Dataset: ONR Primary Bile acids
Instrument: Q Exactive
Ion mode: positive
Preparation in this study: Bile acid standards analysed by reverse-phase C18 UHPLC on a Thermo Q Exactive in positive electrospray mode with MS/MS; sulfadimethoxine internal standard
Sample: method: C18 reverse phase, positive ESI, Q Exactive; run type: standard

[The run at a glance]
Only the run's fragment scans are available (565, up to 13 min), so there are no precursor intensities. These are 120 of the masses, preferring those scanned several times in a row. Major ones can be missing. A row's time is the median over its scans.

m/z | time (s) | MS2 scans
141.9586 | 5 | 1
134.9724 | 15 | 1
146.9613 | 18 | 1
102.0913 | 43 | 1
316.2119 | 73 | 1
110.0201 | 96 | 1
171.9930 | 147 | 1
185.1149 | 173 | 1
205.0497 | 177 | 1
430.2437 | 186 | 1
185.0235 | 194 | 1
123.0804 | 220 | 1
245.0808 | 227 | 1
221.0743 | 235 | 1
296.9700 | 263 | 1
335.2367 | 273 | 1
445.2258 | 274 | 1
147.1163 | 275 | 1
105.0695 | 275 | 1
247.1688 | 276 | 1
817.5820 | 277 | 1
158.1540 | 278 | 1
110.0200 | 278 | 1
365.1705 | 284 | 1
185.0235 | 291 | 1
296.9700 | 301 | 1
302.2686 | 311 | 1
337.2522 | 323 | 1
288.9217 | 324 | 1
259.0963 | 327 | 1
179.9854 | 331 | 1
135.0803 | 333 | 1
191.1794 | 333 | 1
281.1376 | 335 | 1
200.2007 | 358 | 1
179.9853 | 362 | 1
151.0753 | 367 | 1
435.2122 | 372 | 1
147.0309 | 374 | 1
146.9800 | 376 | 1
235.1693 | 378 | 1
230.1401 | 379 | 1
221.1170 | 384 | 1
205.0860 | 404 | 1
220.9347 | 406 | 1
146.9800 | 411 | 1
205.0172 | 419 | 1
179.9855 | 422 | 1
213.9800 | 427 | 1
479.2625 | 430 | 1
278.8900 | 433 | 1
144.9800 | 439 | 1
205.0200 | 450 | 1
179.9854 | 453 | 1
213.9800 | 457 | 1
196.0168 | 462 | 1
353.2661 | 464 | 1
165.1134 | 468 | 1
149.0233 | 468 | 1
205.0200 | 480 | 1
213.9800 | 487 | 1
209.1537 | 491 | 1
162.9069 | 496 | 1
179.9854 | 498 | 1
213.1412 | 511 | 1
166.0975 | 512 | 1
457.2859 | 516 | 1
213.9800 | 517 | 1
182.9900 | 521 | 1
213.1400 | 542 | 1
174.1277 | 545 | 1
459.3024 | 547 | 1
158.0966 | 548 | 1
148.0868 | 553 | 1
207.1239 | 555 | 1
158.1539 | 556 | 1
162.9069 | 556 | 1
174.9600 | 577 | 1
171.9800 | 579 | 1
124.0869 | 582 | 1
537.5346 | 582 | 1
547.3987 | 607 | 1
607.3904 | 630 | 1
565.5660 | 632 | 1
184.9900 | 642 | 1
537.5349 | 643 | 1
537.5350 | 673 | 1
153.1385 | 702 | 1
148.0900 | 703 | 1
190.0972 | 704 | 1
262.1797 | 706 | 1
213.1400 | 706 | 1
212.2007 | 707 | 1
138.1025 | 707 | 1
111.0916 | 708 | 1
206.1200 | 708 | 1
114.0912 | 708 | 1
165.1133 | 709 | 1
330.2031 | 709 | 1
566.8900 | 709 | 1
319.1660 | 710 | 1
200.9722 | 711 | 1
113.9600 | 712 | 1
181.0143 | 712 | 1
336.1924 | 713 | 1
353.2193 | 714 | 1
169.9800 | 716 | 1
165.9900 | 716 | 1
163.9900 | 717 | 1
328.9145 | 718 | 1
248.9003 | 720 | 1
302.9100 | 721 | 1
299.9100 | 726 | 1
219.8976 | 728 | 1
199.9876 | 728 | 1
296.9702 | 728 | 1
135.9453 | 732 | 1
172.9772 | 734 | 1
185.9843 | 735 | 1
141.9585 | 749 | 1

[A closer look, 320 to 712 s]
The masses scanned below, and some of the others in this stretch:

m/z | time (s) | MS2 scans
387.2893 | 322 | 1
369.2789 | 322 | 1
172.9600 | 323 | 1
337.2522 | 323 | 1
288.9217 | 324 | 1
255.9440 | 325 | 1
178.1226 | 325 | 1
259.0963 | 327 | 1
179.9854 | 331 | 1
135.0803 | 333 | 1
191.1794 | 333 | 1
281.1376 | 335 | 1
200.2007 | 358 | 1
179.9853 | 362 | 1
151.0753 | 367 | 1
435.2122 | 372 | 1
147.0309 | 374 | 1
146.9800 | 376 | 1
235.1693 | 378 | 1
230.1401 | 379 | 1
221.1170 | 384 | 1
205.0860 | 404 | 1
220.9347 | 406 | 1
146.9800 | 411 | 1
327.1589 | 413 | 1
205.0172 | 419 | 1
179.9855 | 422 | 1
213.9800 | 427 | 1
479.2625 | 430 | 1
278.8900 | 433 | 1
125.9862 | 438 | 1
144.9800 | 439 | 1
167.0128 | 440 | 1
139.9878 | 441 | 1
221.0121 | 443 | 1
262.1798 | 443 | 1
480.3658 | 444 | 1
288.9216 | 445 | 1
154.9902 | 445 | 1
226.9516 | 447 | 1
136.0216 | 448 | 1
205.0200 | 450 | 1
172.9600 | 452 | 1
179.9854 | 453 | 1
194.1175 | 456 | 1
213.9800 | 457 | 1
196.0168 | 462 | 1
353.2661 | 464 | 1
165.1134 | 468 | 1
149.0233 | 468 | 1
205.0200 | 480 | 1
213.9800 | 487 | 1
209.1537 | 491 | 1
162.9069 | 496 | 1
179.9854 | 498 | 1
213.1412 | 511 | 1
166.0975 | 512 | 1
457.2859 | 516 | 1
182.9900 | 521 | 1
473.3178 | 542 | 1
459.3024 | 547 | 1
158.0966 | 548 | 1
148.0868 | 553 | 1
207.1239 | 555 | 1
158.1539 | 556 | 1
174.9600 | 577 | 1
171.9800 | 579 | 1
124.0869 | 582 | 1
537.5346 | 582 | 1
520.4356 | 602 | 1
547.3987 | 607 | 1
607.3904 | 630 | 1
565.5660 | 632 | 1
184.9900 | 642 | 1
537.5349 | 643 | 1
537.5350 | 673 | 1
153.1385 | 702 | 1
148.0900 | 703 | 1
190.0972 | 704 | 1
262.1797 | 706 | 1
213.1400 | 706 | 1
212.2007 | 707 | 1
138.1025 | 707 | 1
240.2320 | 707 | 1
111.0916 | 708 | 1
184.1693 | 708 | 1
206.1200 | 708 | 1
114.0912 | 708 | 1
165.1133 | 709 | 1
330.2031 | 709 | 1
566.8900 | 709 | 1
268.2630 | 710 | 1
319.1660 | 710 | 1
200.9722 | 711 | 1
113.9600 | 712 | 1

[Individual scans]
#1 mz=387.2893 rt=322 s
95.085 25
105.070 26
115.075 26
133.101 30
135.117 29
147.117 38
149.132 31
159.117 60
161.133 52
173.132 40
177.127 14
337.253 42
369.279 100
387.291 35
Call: Composition C25H39O3+; not identified further. Confidence 1.00. Likely class: Steroids and steroid derivatives.

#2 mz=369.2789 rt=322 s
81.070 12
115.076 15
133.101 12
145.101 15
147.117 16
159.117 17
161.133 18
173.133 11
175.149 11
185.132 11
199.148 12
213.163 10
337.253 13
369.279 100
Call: Composition C25H37O2+; not identified further. Confidence 1.00. Likely class: Steroids and steroid derivatives.

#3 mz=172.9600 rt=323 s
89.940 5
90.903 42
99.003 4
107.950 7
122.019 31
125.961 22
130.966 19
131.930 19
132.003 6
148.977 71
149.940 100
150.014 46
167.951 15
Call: Likely inorganic or metal-containing ion. Confidence 0.80.

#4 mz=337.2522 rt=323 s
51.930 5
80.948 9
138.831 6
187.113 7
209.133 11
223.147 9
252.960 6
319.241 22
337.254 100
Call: Assigned ions: 319.241 C24H31+, 223.147 C17H19+, 209.133 C16H17+. Tentative composition C24H33O+. Confidence 0.68.
Candidates for C24H32O [M+H]+, with the chance of each: 0.14 C=C1C=C2C(C)=CC3C4CCC(C(C)=O)C4(C)CCC3C2(C)C2CC12; 0.05 CCCCCC1=CC2C3OC(c4ccccc43)C2C(CCCCC)=C1; 0.81 other

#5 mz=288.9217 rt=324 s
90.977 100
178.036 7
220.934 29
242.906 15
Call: Likely inorganic or metal-containing ion. A better scan would help confirm this. Confidence 0.78.

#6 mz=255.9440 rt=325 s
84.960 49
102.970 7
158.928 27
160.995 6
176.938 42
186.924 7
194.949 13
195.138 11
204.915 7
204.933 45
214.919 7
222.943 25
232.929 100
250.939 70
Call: Likely inorganic or metal-containing ion. Confidence 0.80.

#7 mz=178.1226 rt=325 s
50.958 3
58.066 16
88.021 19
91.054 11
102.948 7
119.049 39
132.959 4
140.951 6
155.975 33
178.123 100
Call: Fragments: 119.049 C8H7O+, 91.054 C7H7+, 58.066 C3H8N+. Composition C11H16NO+; not identified further.

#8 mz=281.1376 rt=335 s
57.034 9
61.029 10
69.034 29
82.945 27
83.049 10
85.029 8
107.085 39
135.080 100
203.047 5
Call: Composition C15H21O5+; not identified further. Confidence 1.00.
Candidates for C15H22O6 [M+H-H2O]+, with the chance of each: 0.27 Cc1ccc(C2OC(CO)C(O)C(C(O)CO)O2)cc1C; 0.09 Cc1ccc(C2OCC(O)C(C(O)C(O)CO)O2)cc1C; 0.07 Cc1ccc(C2OCC(O)C(C(O)C(O)CO)O2)c(C)c1; 0.57 other

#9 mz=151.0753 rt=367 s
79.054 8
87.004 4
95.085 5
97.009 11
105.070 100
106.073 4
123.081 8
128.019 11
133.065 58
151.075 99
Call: Likely formula C9H10O2 ([M+H]+, ion C9H11O2+). Confidence 0.99.

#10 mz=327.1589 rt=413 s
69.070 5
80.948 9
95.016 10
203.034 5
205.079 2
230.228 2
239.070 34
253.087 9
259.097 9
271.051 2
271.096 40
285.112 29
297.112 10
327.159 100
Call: Fragments: 297.112 C18H17O4+, 285.112 C17H17O4+, 271.096 C16H15O4+, 259.097 C15H15O4+, 253.087 C16H13O3+, 239.070 C15H11O3+. Composition C20H23O4+; not identified further. Confidence 1.00. Likely class: Coumarins and derivatives.

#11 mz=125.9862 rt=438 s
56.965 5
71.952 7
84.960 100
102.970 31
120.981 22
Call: Reads as calcium adduct ion (CaC3H4NO2+). Confidence 0.65.

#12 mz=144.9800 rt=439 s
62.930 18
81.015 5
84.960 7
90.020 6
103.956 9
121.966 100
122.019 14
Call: Likely inorganic or metal-containing ion. Confidence 0.80.

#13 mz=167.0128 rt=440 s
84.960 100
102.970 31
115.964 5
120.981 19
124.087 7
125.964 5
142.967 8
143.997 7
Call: Likely inorganic or metal-containing ion. Confidence 0.80.

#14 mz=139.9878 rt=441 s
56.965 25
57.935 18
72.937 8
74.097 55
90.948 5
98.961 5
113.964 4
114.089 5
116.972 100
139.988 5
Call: Likely inorganic or metal-containing ion. A better scan would help confirm this. Confidence 0.78.

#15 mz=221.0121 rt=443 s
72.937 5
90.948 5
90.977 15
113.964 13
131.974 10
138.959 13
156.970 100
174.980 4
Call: Likely inorganic or metal-containing ion. Confidence 0.80.

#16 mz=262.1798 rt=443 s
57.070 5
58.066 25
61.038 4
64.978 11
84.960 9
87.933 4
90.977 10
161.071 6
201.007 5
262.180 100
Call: Tentative composition C16H24NO2+. A better scan would help confirm this.

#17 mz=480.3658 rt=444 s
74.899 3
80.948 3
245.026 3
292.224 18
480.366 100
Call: Composition C26H51NNaO5+; not identified further. Confidence 0.92.

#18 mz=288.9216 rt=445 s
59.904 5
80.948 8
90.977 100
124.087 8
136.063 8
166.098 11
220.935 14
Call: Likely inorganic or metal-containing ion. Confidence 0.80.

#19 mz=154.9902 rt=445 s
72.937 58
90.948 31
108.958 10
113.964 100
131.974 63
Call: Likely inorganic or metal-containing ion. Confidence 0.80.

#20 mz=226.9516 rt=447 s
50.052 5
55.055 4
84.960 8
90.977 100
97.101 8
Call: Likely salt cluster ion. Confidence 0.65.

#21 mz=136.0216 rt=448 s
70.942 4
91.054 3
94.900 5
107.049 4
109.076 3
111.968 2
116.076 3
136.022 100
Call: Likely inorganic or metal-containing ion. A better scan would help confirm this. Confidence 0.78.

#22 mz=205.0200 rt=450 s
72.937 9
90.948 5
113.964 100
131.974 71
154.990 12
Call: Likely inorganic or metal-containing ion. Confidence 0.80.

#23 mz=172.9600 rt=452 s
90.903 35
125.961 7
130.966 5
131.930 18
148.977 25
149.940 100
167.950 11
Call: Likely inorganic or metal-containing ion. Confidence 0.80.

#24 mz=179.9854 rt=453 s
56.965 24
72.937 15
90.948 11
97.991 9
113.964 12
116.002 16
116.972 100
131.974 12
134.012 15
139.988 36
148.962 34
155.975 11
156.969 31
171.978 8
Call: Reads as iron adduct ion (FeC5H6N3O+). Confidence 0.97.

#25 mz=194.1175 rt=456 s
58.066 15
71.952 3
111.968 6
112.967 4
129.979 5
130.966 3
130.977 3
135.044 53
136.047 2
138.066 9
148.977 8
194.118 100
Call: Composition C11H16NO2+; not identified further. A better scan would help confirm this. Confidence 0.97.
Candidates for C11H16NO2 [M]+, with the chance of each: 0.47 (4-carboxyphenyl)methyl-trimethylazanium, C[N+](C)(C)Cc1ccc(C(=O)O)cc1; 0.53 other

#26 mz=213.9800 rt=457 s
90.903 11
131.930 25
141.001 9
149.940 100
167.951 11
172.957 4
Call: Likely inorganic or metal-containing ion. Confidence 0.80.

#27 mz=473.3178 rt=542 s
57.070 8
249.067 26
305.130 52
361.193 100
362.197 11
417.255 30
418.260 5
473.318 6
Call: Assigned product ions: 417.255 C25H38O3P+, 361.193 C21H30O3P+, 305.130 C17H22O3P+, 249.067 C13H14O3P+. Likely formula C29H45O3P ([M+H]+, ion C29H46O3P+). Confidence 0.94. Likely class: Benzene and substituted derivatives.
Candidates for C29H45O3P [M+H]+, with the chance of each: 0.25 CC(C)(C)c1ccc(OP(C)(=O)Oc2ccc(C(C)(C)C)cc2C(C)(C)C)c(C(C)(C)C)c1; 0.14 bis(2,4-ditert-butylphenyl) methyl phosphite, COP(Oc1ccc(C(C)(C)C)cc1C(C)(C)C)Oc1ccc(C(C)(C)C)cc1C(C)(C)C; 0.11 Cc1cc(C(C)(C)C)c(OP(O)Oc2ccc(C(C)(C)C)cc2C(C)(C)C)c(C(C)(C)C)c1; 0.50 other

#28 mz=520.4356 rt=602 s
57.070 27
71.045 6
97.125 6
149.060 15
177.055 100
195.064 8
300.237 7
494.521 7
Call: Likely formula C32H54O4 ([M+NH4]+, ion C32H58NO4+). Confidence 0.97.

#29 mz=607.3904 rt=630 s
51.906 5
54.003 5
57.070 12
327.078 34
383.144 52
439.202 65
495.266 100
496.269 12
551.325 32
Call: Assigned product ions: 495.266 C30H40O4P+, 439.202 C26H32O4P+, 327.078 C18H16O4P+. Likely formula C38H55O4P ([M+H]+, ion C38H56O4P+). Confidence 0.97. Likely class: Organic phosphoric acids and derivatives.
Candidates for C38H55O4P [M+H]+, with the chance of each: 0.15 CC(C)(C)c1ccc(OP(=O)(Oc2ccc(C(C)(C)C)cc2C(C)(C)C)Oc2ccc(C(C)(C)C)cc2C(C)(C)C)cc1 (in silico); 0.14 (2-tert-butylphenyl) bis(2,4-ditert-butylphenyl) phosphate, CC(C)(C)c1ccc(OP(=O)(Oc2ccccc2C(C)(C)C)Oc2ccc(C(C)(C)C)cc2C(C)(C)C)c(C(C)(C)C)c1; 0.71 other

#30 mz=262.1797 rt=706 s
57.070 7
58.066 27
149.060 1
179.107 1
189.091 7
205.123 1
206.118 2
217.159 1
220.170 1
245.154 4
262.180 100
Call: Composition C16H24NO2+; not identified further. Confidence 1.00.

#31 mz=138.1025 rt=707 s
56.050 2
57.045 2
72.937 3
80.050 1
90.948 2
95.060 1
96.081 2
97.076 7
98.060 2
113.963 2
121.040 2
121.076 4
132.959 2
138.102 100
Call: Composition C7H12N3+; not identified further. Confidence 1.00.

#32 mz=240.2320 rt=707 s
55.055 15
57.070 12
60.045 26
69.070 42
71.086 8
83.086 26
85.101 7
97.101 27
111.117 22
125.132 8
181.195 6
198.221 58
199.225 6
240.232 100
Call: Fragment formulas: 198.221 C13H28N+, 111.117 C8H15+, 97.101 C7H13+, 83.086 C6H11+, 69.070 C5H9+, 60.045 C2H6NO+. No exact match. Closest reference: N-(10-hydroxy-10-methylundecyl)acetamide, CC(=O)NCCCCCCCCCC(C)(C)O ([M+H-H2O]+ 226.2165), shifted by +14.0157 (+CH2). Ion formula C15H30NO+. Likely change: one more CH2 (methylated form or homolog). Treat the relationship as a lead only.

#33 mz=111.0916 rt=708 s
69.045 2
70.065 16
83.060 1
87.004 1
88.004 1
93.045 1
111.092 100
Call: Composition C6H11N2+; not identified further. Confidence 1.00.

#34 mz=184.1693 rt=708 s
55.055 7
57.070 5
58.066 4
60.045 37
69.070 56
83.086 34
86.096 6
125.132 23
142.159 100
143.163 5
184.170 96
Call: Composition C11H22NO+; not identified further. Confidence 0.99.

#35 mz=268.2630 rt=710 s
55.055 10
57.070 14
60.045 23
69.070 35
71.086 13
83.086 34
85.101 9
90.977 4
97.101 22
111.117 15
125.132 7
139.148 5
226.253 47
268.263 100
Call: Tentative composition C17H34NO+. Confidence 0.88.

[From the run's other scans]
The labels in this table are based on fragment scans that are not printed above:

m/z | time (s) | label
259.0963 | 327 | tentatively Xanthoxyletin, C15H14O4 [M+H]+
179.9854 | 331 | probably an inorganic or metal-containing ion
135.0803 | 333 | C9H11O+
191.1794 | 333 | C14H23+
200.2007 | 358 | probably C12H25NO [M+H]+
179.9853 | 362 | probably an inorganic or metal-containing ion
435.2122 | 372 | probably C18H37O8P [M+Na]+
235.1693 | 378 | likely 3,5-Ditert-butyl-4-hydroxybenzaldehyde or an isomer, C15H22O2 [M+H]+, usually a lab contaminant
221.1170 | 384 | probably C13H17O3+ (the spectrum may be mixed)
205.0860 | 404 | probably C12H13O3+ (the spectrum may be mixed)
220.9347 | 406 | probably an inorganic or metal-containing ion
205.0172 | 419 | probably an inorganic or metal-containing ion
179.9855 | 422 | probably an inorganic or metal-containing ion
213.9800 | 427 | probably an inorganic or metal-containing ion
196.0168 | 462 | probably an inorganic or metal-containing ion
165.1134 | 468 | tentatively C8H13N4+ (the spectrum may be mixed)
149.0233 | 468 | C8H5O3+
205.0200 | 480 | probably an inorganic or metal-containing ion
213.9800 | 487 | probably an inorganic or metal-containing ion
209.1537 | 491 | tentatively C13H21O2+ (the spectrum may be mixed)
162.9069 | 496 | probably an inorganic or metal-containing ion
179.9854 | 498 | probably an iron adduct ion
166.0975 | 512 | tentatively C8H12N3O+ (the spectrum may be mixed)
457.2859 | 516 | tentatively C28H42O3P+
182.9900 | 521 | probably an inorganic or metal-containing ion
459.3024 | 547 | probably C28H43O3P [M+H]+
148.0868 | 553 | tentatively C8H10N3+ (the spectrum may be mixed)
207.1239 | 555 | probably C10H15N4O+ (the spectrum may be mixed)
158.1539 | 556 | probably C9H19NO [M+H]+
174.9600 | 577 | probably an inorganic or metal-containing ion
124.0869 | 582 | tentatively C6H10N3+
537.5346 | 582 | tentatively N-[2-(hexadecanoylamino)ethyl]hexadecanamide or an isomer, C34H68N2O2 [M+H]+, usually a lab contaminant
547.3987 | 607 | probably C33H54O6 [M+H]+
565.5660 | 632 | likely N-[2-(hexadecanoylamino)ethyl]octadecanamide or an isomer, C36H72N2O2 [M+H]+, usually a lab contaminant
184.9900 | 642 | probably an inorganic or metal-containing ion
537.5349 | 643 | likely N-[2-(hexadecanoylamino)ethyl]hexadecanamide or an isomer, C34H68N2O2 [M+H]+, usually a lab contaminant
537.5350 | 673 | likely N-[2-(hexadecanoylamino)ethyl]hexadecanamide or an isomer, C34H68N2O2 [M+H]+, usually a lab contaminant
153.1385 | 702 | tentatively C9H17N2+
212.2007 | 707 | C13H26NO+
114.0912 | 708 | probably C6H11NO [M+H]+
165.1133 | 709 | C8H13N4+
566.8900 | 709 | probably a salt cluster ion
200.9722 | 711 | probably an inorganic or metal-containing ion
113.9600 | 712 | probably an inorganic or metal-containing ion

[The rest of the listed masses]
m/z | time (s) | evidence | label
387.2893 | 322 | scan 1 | C25H39O3+
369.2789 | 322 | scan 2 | C25H37O2+
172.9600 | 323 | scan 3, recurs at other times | probably an inorganic or metal-containing ion (perhaps background, or a peak's tail)
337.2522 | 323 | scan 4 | tentatively C24H33O+
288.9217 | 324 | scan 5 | probably an inorganic or metal-containing ion
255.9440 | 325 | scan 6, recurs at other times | probably an inorganic or metal-containing ion (perhaps background, or a peak's tail)
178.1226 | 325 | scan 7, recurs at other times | probably C11H16NO+ (perhaps background, or a peak's tail)
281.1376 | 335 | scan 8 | C15H21O5+
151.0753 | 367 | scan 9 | probably C9H10O2 [M+H]+
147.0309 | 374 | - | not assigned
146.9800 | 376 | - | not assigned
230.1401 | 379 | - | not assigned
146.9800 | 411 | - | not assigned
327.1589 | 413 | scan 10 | C20H23O4+
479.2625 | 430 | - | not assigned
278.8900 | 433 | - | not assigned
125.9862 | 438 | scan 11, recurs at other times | probably a calcium adduct ion (perhaps background, or a peak's tail)
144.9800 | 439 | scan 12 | probably an inorganic or metal-containing ion
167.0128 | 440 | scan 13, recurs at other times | probably an inorganic or metal-containing ion (perhaps background, or a peak's tail)
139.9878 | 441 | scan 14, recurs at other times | probably an inorganic or metal-containing ion (perhaps background, or a peak's tail)
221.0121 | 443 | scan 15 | probably an inorganic or metal-containing ion
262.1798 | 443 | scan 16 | tentatively C16H24NO2+
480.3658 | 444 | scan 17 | C26H51NNaO5+
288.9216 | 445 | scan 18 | probably an inorganic or metal-containing ion
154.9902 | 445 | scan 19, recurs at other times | probably an inorganic or metal-containing ion (perhaps background, or a peak's tail)
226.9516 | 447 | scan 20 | probably a salt cluster ion
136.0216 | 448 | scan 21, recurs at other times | probably an inorganic or metal-containing ion (perhaps background, or a peak's tail)
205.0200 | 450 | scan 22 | probably an inorganic or metal-containing ion
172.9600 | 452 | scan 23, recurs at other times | probably an inorganic or metal-containing ion (perhaps background, or a peak's tail)
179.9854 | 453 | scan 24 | probably an iron adduct ion
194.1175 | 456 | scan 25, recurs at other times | probably C11H16NO2+ (perhaps background, or a peak's tail)
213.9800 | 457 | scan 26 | probably an inorganic or metal-containing ion
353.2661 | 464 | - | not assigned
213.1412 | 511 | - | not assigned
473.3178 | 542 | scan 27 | probably C29H45O3P [M+H]+
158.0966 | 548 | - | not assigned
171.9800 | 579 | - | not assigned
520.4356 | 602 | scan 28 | probably C32H54O4 [M+NH4]+
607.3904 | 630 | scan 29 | probably C38H55O4P [M+H]+
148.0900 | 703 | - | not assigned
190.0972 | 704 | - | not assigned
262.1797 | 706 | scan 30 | C16H24NO2+
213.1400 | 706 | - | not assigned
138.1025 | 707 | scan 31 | C7H12N3+
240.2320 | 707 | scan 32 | C15H30NO+
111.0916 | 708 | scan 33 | C6H11N2+
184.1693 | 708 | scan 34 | C11H22NO+
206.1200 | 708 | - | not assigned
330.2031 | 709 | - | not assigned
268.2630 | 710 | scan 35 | tentatively C17H34NO+
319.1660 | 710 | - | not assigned